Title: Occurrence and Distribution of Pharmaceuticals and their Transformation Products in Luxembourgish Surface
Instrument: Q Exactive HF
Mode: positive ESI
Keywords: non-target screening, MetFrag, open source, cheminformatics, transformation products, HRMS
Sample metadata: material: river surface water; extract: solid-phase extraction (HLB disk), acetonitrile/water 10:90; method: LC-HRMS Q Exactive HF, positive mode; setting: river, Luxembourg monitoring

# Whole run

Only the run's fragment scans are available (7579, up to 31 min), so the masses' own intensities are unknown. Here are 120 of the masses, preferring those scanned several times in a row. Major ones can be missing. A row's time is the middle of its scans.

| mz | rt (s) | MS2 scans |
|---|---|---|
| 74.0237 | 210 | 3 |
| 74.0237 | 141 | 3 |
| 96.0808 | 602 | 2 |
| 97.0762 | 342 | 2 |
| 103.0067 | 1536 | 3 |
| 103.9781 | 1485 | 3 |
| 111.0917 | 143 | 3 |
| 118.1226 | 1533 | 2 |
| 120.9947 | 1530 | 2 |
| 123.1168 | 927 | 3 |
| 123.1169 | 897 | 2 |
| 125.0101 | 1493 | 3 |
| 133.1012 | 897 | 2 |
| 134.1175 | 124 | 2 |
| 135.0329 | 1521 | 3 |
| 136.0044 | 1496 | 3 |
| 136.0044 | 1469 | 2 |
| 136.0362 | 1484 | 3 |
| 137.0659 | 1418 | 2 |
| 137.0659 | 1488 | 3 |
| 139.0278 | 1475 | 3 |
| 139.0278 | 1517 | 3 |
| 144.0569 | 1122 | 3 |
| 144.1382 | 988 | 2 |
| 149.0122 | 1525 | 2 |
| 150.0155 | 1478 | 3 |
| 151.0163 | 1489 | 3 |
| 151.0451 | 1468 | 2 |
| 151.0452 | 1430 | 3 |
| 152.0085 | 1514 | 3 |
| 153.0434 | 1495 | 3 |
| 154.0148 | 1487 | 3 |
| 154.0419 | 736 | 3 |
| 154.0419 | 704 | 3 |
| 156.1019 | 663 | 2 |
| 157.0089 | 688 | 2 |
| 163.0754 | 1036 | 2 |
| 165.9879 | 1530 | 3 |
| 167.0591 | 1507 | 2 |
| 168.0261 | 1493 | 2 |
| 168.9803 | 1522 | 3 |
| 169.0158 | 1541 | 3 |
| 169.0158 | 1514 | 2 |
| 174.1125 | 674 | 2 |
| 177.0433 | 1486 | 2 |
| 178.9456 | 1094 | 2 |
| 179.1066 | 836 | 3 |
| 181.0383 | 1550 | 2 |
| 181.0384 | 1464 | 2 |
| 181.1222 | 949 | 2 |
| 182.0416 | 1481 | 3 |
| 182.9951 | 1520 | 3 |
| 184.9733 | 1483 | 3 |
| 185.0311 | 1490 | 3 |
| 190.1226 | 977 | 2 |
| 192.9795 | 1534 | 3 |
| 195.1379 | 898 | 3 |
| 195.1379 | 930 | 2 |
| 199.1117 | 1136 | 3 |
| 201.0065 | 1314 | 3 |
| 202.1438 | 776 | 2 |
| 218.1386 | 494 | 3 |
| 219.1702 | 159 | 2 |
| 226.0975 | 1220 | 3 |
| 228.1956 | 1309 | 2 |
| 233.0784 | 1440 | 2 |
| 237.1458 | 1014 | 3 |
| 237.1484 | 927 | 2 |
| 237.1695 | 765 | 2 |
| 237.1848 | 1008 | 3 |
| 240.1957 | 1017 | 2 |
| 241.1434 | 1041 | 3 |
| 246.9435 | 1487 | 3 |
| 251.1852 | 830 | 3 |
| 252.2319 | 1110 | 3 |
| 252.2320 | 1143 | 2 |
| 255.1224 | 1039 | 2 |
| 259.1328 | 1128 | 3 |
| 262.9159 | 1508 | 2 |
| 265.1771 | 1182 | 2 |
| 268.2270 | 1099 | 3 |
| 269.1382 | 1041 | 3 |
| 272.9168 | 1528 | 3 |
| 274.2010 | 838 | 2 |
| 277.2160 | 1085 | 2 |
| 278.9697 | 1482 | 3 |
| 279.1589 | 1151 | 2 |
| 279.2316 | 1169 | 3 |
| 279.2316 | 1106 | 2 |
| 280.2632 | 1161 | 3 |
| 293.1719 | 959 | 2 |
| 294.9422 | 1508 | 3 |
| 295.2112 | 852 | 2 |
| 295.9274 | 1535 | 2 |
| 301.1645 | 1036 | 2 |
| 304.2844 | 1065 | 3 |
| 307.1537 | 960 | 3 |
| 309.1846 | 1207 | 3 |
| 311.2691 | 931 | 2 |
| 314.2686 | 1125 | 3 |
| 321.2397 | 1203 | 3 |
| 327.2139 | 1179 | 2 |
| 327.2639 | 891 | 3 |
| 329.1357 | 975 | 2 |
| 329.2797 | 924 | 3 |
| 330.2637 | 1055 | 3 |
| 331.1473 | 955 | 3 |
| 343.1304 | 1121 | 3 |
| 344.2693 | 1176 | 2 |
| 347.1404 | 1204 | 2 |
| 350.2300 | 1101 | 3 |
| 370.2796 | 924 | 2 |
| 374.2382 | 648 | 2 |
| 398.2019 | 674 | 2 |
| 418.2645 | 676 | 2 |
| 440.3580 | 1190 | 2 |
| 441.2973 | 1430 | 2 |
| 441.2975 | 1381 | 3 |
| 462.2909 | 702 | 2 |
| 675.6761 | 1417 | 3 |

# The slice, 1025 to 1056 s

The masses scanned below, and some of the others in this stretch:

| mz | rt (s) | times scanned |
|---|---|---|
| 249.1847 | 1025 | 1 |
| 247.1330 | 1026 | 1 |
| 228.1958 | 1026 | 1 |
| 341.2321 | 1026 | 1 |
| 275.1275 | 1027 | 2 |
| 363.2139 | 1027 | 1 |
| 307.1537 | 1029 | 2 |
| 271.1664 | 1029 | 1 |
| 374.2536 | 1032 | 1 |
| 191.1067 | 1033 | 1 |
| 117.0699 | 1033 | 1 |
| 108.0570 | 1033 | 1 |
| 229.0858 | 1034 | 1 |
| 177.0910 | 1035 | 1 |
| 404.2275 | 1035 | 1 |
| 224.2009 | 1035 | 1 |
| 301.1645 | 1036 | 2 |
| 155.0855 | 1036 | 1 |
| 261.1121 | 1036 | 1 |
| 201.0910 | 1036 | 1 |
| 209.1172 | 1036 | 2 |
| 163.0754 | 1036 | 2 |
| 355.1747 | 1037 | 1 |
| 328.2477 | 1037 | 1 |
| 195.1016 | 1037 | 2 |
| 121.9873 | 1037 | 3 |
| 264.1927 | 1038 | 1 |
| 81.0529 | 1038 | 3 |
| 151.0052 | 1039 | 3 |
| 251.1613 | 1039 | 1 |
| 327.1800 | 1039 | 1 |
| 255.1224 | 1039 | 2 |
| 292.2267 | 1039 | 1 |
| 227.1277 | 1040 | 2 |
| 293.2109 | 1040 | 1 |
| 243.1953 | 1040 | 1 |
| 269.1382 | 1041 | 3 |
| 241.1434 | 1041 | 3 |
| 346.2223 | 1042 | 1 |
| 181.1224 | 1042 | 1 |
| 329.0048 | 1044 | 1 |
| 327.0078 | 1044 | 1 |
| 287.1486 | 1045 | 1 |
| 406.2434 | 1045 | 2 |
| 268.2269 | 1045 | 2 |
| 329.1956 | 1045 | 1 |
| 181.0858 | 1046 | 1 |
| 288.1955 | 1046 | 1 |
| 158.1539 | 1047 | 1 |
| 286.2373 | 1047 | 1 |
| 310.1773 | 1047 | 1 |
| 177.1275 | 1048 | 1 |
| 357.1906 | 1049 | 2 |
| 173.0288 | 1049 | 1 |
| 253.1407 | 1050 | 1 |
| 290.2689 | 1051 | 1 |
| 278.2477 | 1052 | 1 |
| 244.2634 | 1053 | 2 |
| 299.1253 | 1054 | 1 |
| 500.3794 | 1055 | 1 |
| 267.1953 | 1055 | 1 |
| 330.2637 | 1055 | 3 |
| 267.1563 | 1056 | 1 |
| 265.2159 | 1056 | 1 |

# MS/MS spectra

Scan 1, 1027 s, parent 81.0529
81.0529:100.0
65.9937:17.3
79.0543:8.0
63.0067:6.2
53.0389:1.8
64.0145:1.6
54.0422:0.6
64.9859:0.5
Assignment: Ion formula probably C5H6N+. What was isolated is the M+1 isotope of that ion.

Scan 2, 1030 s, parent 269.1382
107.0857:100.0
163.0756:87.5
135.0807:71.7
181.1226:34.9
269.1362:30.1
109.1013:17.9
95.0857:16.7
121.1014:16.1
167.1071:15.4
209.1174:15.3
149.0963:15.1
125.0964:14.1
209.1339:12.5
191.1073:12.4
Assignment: Ion formula probably C14H21O5+. A better scan would help confirm this. (p = 0.72).
Assigned peaks: 95.0857 C7H11+ (loss of C7H10O5); 107.0857 C8H11+ (loss of C6H10O5); 109.1013 C8H13+ (loss of C6H8O5); 121.1014 C9H13+ (loss of C5H8O5); 125.0964 C8H13O+ (loss of C6H8O4); 135.0807 C9H11O+ (loss of C5H10O4); 149.0963 C10H13O+ (loss of C4H8O4); 163.0756 C10H11O2+ (loss of C4H10O3); 167.1071 C10H15O2+ (loss of C4H6O3); 181.1226 C11H17O2+ (loss of C3H4O3); 191.1073 C12H15O2+ (loss of C2H6O3); 209.1174 C12H17O3+ (loss of C2H4O2); 269.1362 precursor

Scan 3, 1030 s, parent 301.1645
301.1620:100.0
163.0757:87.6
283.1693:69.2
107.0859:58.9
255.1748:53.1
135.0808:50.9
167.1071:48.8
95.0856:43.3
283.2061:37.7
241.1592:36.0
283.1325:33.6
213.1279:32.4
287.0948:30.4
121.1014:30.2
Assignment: Ion formula probably C15H25O6+. This spectrum alone may not be enough to confirm it. (p = 0.60).
Assigned peaks: 95.0856 C7H11+; 107.0859 C8H11+ (loss of C7H14O6); 121.1014 C9H13+ (loss of C6H12O6); 135.0808 C9H11O+ (loss of C6H14O5); 163.0757 C10H11O2+; 167.1071 C10H15O2+ (loss of C5H10O4); 301.1620 precursor

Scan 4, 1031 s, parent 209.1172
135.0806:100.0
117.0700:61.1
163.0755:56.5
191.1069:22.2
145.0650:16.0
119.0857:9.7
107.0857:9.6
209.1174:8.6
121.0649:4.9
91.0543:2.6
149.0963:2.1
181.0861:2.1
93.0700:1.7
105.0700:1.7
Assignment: Ion formula C12H17O3+; adduct and structure open. (p = 1.00).
Assigned peaks: 107.0857 C8H11+ (loss of C4H6O3); 117.0700 C9H9+ (loss of C3H8O3); 119.0857 C9H11+ (loss of C3H6O3); 121.0649 C8H9O+ (loss of C4H8O2); 135.0806 C9H11O+ (loss of C3H6O2); 145.0650 C10H9O+; 163.0755 C10H11O2+ (loss of C2H6O); 191.1069 C12H15O2+ (loss of H2O); 209.1174 precursor

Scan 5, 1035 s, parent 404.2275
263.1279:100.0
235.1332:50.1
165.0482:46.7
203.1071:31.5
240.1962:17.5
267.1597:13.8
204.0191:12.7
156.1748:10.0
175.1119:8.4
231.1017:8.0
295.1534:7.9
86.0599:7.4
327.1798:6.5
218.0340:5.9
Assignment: Low-mass fragments fit 156.1748 C10H22N+, 86.0599 C4H8NO+.

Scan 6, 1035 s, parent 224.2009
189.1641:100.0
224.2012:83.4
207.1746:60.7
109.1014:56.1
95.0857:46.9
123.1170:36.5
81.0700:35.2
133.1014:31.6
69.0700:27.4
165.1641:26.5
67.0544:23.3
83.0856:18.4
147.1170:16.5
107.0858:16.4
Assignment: Ion formula C14H26NO+; adduct and structure open. (p = 0.98).
Assigned peaks: 67.0544 C5H7+ (loss of C9H19NO); 69.0700 C5H9+ (loss of C9H17NO); 81.0700 C6H9+ (loss of C8H17NO); 83.0856 C6H11+ (loss of C8H15NO); 95.0857 C7H11+ (loss of C7H15NO); 107.0858 C8H11+ (loss of C6H15NO); 109.1014 C8H13+ (loss of C6H13NO); 123.1170 C9H15+ (loss of C5H11NO); 147.1170 C11H15+; 165.1641 C12H21+ (loss of C2H5NO); 189.1641 C14H21+ (loss of H2O + NH3); 207.1746 C14H23O+ (loss of NH3); 224.2012 precursor

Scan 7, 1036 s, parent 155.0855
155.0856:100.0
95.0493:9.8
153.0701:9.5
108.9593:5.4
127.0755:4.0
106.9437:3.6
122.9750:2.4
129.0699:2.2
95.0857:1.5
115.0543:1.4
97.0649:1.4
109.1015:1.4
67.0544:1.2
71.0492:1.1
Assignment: Ion formula C12H11+; adduct and structure open. Possibly formed in the source.

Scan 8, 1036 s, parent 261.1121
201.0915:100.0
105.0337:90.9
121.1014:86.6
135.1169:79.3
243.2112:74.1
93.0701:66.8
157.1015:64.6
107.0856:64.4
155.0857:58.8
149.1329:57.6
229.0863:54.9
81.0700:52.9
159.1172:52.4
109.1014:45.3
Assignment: Ion formula C15H17O4+; adduct and structure open. (p = 0.99).
Assigned peaks: 81.0700 C6H9+ (loss of C9H8O4); 93.0701 C7H9+ (loss of C8H8O4); 105.0337 C7H5O+ (loss of C8H12O3); 107.0856 C8H11+ (loss of C7H6O4); 109.1014 C8H13+ (loss of C7H4O4); 121.1014 C9H13+ (loss of C6H4O4); 155.0857 C12H11+ (loss of C3H6O4); 157.1015 C12H13+ (loss of C3H4O4); 159.1172 C12H15+ (loss of C3H2O4); 201.0915 C13H13O2+ (loss of C2H4O2); 229.0863 C14H13O3+ (loss of CH4O)

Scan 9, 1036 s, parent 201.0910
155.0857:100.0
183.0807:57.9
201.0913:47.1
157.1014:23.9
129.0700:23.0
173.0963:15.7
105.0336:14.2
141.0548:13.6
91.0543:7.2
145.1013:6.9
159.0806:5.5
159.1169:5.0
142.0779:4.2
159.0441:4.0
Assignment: Ion formula C13H13O2+; adduct and structure open. (p = 1.00).
Assigned peaks: 91.0543 C7H7+ (loss of C6H6O2); 105.0336 C7H5O+ (loss of C6H8O); 129.0700 C10H9+ (loss of C3H4O2); 145.1013 C11H13+ (loss of C2O2); 155.0857 C12H11+ (loss of CH2O2); 157.1014 C12H13+ (loss of CO2); 159.0441 C10H7O2+ (loss of C3H6); 159.0806 C11H11O+ (loss of C2H2O); 173.0963 C12H13O+ (loss of CO); 183.0807 C13H11O+ (loss of H2O); 201.0913 precursor

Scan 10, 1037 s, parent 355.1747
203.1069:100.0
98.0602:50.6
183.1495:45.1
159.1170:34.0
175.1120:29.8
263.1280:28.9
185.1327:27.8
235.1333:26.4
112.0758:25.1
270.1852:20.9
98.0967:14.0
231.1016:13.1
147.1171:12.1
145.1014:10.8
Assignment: Precursor loses C6H12O6 to 175.1120. Low-mass fragments fit 159.1170 C12H15+, 147.1171 C11H15+, 145.1014 C11H13+, 112.0758 C6H10NO+, 98.0967 C6H12N+, 98.0602 C5H8NO+.

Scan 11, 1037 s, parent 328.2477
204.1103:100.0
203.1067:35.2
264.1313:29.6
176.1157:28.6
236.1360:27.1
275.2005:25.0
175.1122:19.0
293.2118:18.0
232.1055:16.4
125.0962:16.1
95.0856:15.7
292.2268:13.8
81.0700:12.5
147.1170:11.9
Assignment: Ion C18H34NO4+, likely [M+NH4]+ of C18H30O4; structure open.

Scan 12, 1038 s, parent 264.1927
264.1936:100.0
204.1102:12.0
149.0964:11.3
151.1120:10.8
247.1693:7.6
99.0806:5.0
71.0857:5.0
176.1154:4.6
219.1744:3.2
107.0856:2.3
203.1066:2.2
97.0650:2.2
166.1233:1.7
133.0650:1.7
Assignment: Tentative formulas, best first: C11H26N3O4+ 0.55. If C11H26N3O4+: fragments: 166.1233 C10H16NO+, 151.1120 C10H15O+, 149.0964 C10H13O+, 133.0650 C9H9O+, 107.0856 C8H11+, 99.0806 C6H11O+, 97.0650 C6H9O+, 71.0857 C5H11+.

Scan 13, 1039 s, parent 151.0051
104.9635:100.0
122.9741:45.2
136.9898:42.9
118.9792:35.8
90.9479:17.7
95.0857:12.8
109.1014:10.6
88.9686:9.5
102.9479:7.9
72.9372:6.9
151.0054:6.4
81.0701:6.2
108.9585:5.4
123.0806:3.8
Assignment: Reads as inorganic or metal-containing ion. (p = 0.80)

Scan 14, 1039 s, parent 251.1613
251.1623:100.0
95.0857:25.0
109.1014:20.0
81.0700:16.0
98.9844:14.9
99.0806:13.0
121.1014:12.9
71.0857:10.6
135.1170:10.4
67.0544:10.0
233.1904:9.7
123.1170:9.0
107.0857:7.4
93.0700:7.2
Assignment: Low-mass fragments fit 123.1170 C9H15+, 109.1014 C8H13+, 99.0806 C6H11O+, 95.0857 C7H11+, 81.0700 C6H9+, 71.0857 C5H11+, 67.0544 C5H7+.

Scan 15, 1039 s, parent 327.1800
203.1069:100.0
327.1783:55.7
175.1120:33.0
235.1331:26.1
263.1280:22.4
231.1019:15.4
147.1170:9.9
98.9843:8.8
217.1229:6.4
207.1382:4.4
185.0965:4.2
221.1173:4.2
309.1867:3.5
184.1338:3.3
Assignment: Low-mass fragments fit 147.1170 C11H15+. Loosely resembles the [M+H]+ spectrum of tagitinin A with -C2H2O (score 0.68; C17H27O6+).

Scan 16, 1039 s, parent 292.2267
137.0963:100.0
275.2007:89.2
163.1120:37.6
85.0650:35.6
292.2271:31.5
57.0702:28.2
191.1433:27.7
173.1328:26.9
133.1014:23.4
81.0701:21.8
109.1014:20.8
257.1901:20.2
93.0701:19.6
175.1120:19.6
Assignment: Ion formula probably C18H30NO2+. (p = 0.79).
Assigned peaks: 57.0702 C4H9+; 81.0701 C6H9+; 85.0650 C5H9O+; 93.0701 C7H9+ (loss of C11H21NO2); 109.1014 C8H13+ (loss of C10H17NO2); 133.1014 C10H13+ (loss of C8H17NO2); 137.0963 C9H13O+ (loss of C9H17NO); 163.1120 C11H15O+ (loss of C7H15NO); 173.1328 C13H17+ (loss of C5H13NO2); 175.1120 C12H15O+ (loss of C6H15NO); 191.1433 C13H19O+ (loss of C5H11NO); 257.1901 C18H25O+ (loss of H2O + NH3); 275.2007 C18H27O2+ (loss of NH3); 292.2271 precursor

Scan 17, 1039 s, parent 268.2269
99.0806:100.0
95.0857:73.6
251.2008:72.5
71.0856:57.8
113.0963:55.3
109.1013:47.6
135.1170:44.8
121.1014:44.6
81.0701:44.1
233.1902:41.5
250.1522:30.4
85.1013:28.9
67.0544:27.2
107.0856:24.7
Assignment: Ion formula C16H30NO2+; adduct and structure open. (p = 0.99).
Assigned peaks: 67.0544 C5H7+; 71.0856 C5H11+ (loss of C11H19NO2); 81.0701 C6H9+ (loss of C10H21NO2); 85.1013 C6H13+ (loss of C10H17NO2); 95.0857 C7H11+ (loss of C9H19NO2); 99.0806 C6H11O+ (loss of C10H19NO); 107.0856 C8H11+ (loss of C8H19NO2); 109.1013 C8H13+ (loss of C8H17NO2); 113.0963 C7H13O+ (loss of C9H17NO); 121.1014 C9H13+ (loss of C7H17NO2); 135.1170 C10H15+ (loss of C6H15NO2); 233.1902 C16H25O+ (loss of H2O + NH3); 251.2008 C16H27O2+ (loss of NH3)

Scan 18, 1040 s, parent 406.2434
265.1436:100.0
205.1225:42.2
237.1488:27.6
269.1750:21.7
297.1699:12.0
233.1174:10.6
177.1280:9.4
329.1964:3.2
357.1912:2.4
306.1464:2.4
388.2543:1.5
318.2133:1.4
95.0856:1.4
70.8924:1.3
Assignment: Ion C19H36NO8+, likely [M+NH4]+ of C19H32O8; structure open. Some main peaks are unassigned, so the spectrum may be mixed.

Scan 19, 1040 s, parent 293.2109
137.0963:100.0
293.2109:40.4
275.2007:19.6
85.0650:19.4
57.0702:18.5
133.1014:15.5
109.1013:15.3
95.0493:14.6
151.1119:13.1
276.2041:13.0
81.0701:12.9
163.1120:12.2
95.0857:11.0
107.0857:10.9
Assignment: Ion formula C18H29O3+; adduct and structure open. (p = 1.00).
Assigned peaks: 57.0702 C4H9+; 81.0701 C6H9+; 85.0650 C5H9O+; 95.0493 C6H7O+ (loss of C12H22O2); 95.0857 C7H11+ (loss of C11H18O3); 107.0857 C8H11+ (loss of C10H18O3); 109.1013 C8H13+ (loss of C10H16O3); 133.1014 C10H13+ (loss of C8H16O3); 137.0963 C9H13O+ (loss of C9H16O2); 151.1119 C10H15O+ (loss of C8H14O2); 163.1120 C11H15O+ (loss of C7H14O2); 275.2007 C18H27O2+ (loss of H2O); 293.2109 precursor

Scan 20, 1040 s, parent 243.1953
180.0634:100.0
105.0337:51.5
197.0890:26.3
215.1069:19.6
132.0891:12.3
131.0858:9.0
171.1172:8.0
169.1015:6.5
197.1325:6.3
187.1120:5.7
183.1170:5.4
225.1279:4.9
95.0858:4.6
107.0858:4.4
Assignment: No annotation.

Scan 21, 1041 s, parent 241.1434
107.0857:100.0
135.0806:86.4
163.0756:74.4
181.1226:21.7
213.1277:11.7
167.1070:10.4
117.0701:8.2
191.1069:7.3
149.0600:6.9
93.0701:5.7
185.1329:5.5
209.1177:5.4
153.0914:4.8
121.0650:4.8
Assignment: Ion C13H21O4+, likely [M+H]+ of C13H20O4; structure open. (p = 0.93).
Assigned peaks: 93.0701 C7H9+ (loss of C6H12O4); 107.0857 C8H11+ (loss of C5H10O4); 117.0701 C9H9+; 121.0650 C8H9O+ (loss of C5H12O3); 135.0806 C9H11O+ (loss of C4H10O3); 153.0914 C9H13O2+ (loss of C4H8O2); 163.0756 C10H11O2+; 167.1070 C10H15O2+ (loss of C3H6O2); 181.1226 C11H17O2+ (loss of C2H4O2); 191.1069 C12H15O2+; 209.1177 C12H17O3+ (loss of CH4O)

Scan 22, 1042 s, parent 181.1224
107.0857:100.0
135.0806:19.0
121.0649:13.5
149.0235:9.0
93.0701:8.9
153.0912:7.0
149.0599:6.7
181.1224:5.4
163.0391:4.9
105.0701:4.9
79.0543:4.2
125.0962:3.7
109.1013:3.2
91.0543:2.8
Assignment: Ion formula C11H17O2+; adduct and structure open. (p = 1.00).
Assigned peaks: 79.0543 C6H7+ (loss of C5H10O2); 93.0701 C7H9+ (loss of C4H8O2); 105.0701 C8H9+ (loss of C3H8O2); 107.0857 C8H11+ (loss of C3H6O2); 121.0649 C8H9O+ (loss of C3H8O); 135.0806 C9H11O+ (loss of C2H6O); 153.0912 C9H13O2+ (loss of C2H4); 181.1224 precursor

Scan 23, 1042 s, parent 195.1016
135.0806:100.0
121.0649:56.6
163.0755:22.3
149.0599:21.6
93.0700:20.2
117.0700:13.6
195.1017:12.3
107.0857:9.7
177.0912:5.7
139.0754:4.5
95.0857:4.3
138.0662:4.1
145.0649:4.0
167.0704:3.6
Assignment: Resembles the [M+H-H2O]+ spectrum of Vanylglycol (COc1cc(C(O)CO)ccc1O, m/z 167.0703); the precursor differs by +C2H4. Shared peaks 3, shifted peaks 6. Ion formula C11H15O3+. The link is tentative.
Assigned peaks: 107.0857 C8H11+ (loss of C3H4O3); 121.0649 C8H9O+ (loss of C3H6O2); 135.0806 C9H11O+ (loss of C2H4O2); 139.0754 C8H11O2+ (loss of C3H4O); 149.0599 C9H9O2+ (loss of C2H6O); 163.0755 C10H11O2+ (loss of CH4O); 167.0704 C9H11O3+ (loss of C2H4); 177.0912 C11H13O2+ (loss of H2O); 195.1017 precursor

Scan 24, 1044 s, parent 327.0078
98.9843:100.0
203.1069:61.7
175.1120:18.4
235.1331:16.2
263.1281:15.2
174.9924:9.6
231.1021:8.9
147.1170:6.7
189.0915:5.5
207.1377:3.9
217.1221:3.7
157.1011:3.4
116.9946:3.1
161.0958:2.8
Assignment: Ion C9H19Cl3O4P+, likely [M+H]+ of C9H18Cl3O4P; structure open.

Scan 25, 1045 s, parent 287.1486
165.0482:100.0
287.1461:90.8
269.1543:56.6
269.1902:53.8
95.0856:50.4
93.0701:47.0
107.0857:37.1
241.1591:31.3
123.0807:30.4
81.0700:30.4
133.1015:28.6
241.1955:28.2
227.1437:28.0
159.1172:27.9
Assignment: Ion formula probably C14H23O6+. (p = 0.63).
Assigned peaks: 81.0700 C6H9+; 93.0701 C7H9+ (loss of C7H14O6); 95.0856 C7H11+ (loss of C7H12O6); 107.0857 C8H11+ (loss of C6H12O6); 123.0807 C8H11O+ (loss of C6H12O5); 133.1015 C10H13+ (loss of C4H10O6); 159.1172 C12H15+; 287.1461 precursor

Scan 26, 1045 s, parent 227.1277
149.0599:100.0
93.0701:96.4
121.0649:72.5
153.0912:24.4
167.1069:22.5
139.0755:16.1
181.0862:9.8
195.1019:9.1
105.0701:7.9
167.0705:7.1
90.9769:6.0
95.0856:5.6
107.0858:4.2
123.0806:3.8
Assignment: Ion C12H19O4+, likely [M+H]+ of C12H18O4; structure open. (p = 0.88).
Assigned peaks: 93.0701 C7H9+ (loss of C5H10O4); 95.0856 C7H11+ (loss of C5H8O4); 105.0701 C8H9+ (loss of C4H10O4); 107.0858 C8H11+ (loss of C4H8O4); 121.0649 C8H9O+ (loss of C4H10O3); 139.0755 C8H11O2+ (loss of C4H8O2); 149.0599 C9H9O2+; 153.0912 C9H13O2+ (loss of C3H6O2); 167.0705 C9H11O3+ (loss of C3H8O); 167.1069 C10H15O2+ (loss of C2H4O2); 181.0862 C10H13O3+ (loss of C2H6O); 195.1019 C11H15O3+ (loss of CH4O)

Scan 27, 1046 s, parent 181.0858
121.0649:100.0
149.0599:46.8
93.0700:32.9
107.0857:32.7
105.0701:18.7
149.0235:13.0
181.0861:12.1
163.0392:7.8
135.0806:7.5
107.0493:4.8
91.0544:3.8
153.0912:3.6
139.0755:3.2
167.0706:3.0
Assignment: Ion formula C10H13O3+; adduct and structure open. (p = 1.00).
Assigned peaks: 93.0700 C7H9+ (loss of C3H4O3); 105.0701 C8H9+ (loss of C2H4O3); 107.0493 C7H7O+ (loss of C3H6O2); 107.0857 C8H11+ (loss of C2H2O3); 121.0649 C8H9O+ (loss of C2H4O2); 135.0806 C9H11O+ (loss of CH2O2); 149.0599 C9H9O2+ (loss of CH4O); 181.0861 precursor

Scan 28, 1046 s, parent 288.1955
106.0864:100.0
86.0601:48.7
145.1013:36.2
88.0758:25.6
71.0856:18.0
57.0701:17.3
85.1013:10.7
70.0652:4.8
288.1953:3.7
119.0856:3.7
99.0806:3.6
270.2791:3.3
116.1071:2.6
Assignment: Ion formula probably C18H26NO2+. (p = 0.51).
Assigned peaks: 57.0701 C4H9+; 70.0652 C4H8N+; 71.0856 C5H11+; 85.1013 C6H13+; 86.0601 C4H8NO+; 88.0758 C4H10NO+; 106.0864 C4H12NO2+ (loss of C14H14); 145.1013 C11H13+ (loss of C7H13NO2); 288.1953 precursor

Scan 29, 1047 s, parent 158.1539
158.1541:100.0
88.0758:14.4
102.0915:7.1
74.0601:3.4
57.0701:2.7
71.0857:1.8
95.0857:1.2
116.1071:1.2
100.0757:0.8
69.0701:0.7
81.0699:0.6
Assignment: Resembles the [M+H]+ spectrum of Perlargonic acid (CCCCCCCCC(=O)O, m/z 159.1380); the precursor differs by +HN -O. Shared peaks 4, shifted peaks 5. That gives C9H19NO ([M+H]+). Reads as O replaced by NH (such as acid to amide). The formula is firmer than the structure.
Assigned peaks: 57.0701 C4H9+ (loss of C5H11NO); 69.0701 C5H9+ (loss of C4H11NO); 71.0857 C5H11+ (loss of C4H9NO); 74.0601 C3H8NO+ (loss of C6H12); 81.0699 C6H9+; 88.0758 C4H10NO+ (loss of C5H10); 100.0757 C5H10NO+ (loss of C4H10); 102.0915 C5H12NO+ (loss of C4H8); 116.1071 C6H14NO+ (loss of C3H6); 158.1541 precursor

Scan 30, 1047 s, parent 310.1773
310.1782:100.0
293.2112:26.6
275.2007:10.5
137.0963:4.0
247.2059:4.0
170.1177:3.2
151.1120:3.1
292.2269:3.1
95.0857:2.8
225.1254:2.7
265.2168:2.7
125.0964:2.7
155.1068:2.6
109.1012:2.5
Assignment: Low-mass fragments fit 155.1068 C9H15O2+, 151.1120 C10H15O+, 137.0963 C9H13O+, 125.0964 C8H13O+, 109.1012 C8H13+, 95.0857 C7H11+.

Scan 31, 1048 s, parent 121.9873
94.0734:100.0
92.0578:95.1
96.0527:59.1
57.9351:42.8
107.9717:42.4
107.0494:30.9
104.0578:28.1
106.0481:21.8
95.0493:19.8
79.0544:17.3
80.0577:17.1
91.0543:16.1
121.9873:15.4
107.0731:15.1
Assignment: Reads as inorganic or metal-containing ion. A better scan would help confirm this. (p = 0.78)

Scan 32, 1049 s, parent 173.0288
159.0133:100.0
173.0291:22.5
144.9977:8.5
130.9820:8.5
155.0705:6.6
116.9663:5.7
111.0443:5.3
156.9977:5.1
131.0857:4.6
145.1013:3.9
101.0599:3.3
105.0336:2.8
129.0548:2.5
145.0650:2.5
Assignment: Low-mass fragments fit 111.0443 C6H7O2+.

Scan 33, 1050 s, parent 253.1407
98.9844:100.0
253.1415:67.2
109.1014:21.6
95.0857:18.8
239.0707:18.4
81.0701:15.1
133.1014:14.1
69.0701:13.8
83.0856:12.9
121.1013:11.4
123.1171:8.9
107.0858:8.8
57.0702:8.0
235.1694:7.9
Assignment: Ion C12H22NaO4+, likely [M+Na]+ of C12H22O4; structure open. (p = 0.76).
Assigned peaks: 57.0702 C4H9+ (loss of C8H13NaO4); 69.0701 C5H9+ (loss of C7H13NaO4); 81.0701 C6H9+ (loss of C6H13NaO4); 83.0856 C6H11+ (loss of C6H11NaO4); 95.0857 C7H11+ (loss of C5H11NaO4); 107.0858 C8H11+; 109.1014 C8H13+ (loss of C4H9NaO4); 121.1013 C9H13+; 123.1171 C9H15+ (loss of C3H7NaO4); 133.1014 C10H13+; 253.1415 precursor

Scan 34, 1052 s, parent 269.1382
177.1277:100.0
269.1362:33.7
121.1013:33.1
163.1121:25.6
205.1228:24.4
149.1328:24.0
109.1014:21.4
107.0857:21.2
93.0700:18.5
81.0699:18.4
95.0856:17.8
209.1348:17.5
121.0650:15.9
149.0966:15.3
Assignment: Ion formula probably C14H21O5+. (p = 0.65).
Assigned peaks: 81.0699 C6H9+ (loss of C8H12O5); 93.0700 C7H9+ (loss of C7H12O5); 95.0856 C7H11+ (loss of C7H10O5); 107.0857 C8H11+ (loss of C6H10O5); 109.1014 C8H13+ (loss of C6H8O5); 121.0650 C8H9O+ (loss of C6H12O4); 121.1013 C9H13+ (loss of C5H8O5); 149.0966 C10H13O+ (loss of C4H8O4); 149.1328 C11H17+ (loss of C3H4O5); 163.1121 C11H15O+ (loss of C3H6O4); 177.1277 C12H17O+ (loss of C2H4O4); 205.1228 C13H17O2+ (loss of CH2O2 + H2O); 269.1362 precursor

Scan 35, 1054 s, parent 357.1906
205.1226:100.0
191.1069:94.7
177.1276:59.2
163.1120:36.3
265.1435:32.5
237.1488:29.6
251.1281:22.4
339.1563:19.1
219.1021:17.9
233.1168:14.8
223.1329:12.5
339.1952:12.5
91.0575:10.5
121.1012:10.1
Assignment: Ion formula probably C18H29O7+. (p = 0.65).
Assigned peaks: 121.1012 C9H13+; 163.1120 C11H15O+ (loss of C7H14O6); 177.1276 C12H17O+ (loss of C6H12O6); 191.1069 C12H15O2+ (loss of C6H14O5); 205.1226 C13H17O2+ (loss of C5H12O5); 223.1329 C13H19O3+ (loss of C5H10O4); 237.1488 C14H21O3+ (loss of C4H8O4); 251.1281 C14H19O4+ (loss of C4H10O3); 265.1435 C15H21O4+ (loss of C3H8O3)

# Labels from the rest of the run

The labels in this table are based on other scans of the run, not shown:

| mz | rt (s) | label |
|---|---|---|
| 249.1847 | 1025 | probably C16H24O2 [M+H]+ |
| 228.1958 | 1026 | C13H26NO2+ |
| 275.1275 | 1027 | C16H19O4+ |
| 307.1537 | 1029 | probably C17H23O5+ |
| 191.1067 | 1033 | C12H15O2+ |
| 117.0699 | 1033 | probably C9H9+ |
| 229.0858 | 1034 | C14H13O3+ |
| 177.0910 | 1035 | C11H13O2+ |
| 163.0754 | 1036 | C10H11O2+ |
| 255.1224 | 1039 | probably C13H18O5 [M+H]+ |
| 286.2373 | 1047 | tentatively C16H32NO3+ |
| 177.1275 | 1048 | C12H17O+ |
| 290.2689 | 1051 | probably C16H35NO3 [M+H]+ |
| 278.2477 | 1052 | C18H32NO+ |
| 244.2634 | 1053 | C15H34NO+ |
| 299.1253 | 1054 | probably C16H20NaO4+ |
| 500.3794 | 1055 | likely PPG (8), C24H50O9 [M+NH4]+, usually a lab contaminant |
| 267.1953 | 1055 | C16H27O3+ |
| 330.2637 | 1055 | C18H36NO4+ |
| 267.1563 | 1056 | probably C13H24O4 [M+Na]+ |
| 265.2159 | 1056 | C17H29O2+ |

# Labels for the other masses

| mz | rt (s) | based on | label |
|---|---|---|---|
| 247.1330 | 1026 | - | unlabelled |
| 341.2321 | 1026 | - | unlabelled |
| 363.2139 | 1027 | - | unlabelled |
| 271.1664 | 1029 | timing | probably [M+Na]+ of the molecule that gives 249.1847 (C16H24O2) |
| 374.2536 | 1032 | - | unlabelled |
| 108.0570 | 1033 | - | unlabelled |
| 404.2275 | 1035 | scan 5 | unlabelled |
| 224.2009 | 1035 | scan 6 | C14H26NO+ |
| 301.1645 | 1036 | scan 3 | tentatively C15H25O6+ |
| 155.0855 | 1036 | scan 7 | probably C12H11+ |
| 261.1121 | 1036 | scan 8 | C15H17O4+ |
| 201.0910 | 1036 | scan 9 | C13H13O2+ |
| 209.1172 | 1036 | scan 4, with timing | probably [M+H-H2O]+ of the molecule that gives 227.1277 (C12H18O4) |
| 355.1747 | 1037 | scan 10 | unlabelled |
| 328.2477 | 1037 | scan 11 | probably C18H30O4 [M+NH4]+ |
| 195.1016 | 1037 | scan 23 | C11H15O3+ |
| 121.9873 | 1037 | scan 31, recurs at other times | probably an inorganic or metal-containing ion (perhaps background, or a peak's tail) |
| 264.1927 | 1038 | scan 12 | unlabelled |
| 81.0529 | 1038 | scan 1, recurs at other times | perhaps an isotope peak of C5H6N+ (perhaps background, or a peak's tail) |
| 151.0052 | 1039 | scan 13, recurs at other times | probably an inorganic or metal-containing ion (perhaps background, or a peak's tail) |
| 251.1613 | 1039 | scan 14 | unlabelled |
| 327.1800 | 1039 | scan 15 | unlabelled |
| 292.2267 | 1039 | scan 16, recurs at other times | tentatively C18H30NO2+ (perhaps background, or a peak's tail) |
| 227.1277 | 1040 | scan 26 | probably C12H18O4 [M+H]+ |
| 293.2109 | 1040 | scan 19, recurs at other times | C18H29O3+ (perhaps background, or a peak's tail) |
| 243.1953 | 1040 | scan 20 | unlabelled |
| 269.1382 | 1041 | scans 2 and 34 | tentatively C14H21O5+ |
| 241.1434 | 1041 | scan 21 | probably C13H20O4 [M+H]+ |
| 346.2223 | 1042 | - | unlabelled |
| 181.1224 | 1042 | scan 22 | C11H17O2+ |
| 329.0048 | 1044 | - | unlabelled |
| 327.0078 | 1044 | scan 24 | probably C9H18Cl3O4P [M+H]+ |
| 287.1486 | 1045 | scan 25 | tentatively C14H23O6+ |
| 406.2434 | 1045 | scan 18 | probably C19H32O8 [M+NH4]+ (the spectrum may be mixed) |
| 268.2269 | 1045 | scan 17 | C16H30NO2+ |
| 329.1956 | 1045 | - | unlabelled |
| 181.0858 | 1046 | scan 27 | C10H13O3+ |
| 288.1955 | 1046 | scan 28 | tentatively C18H26NO2+ |
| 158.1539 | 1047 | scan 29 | probably C9H19NO [M+H]+ |
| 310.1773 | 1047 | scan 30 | unlabelled |
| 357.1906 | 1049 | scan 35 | tentatively C18H29O7+ |
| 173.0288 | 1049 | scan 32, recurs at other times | unlabelled (perhaps background, or a peak's tail) |
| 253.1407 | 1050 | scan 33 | probably C12H22O4 [M+Na]+ |

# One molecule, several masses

- At 1025 s, 2 masses probably come from one molecule, C16H24O2: 249.1847 [M+H]+ and 271.1664 [M+Na]+.
- At 1040 s, 2 masses probably come from one molecule, C12H18O4: 227.1277 [M+H]+ and 209.1172 [M+H-H2O]+.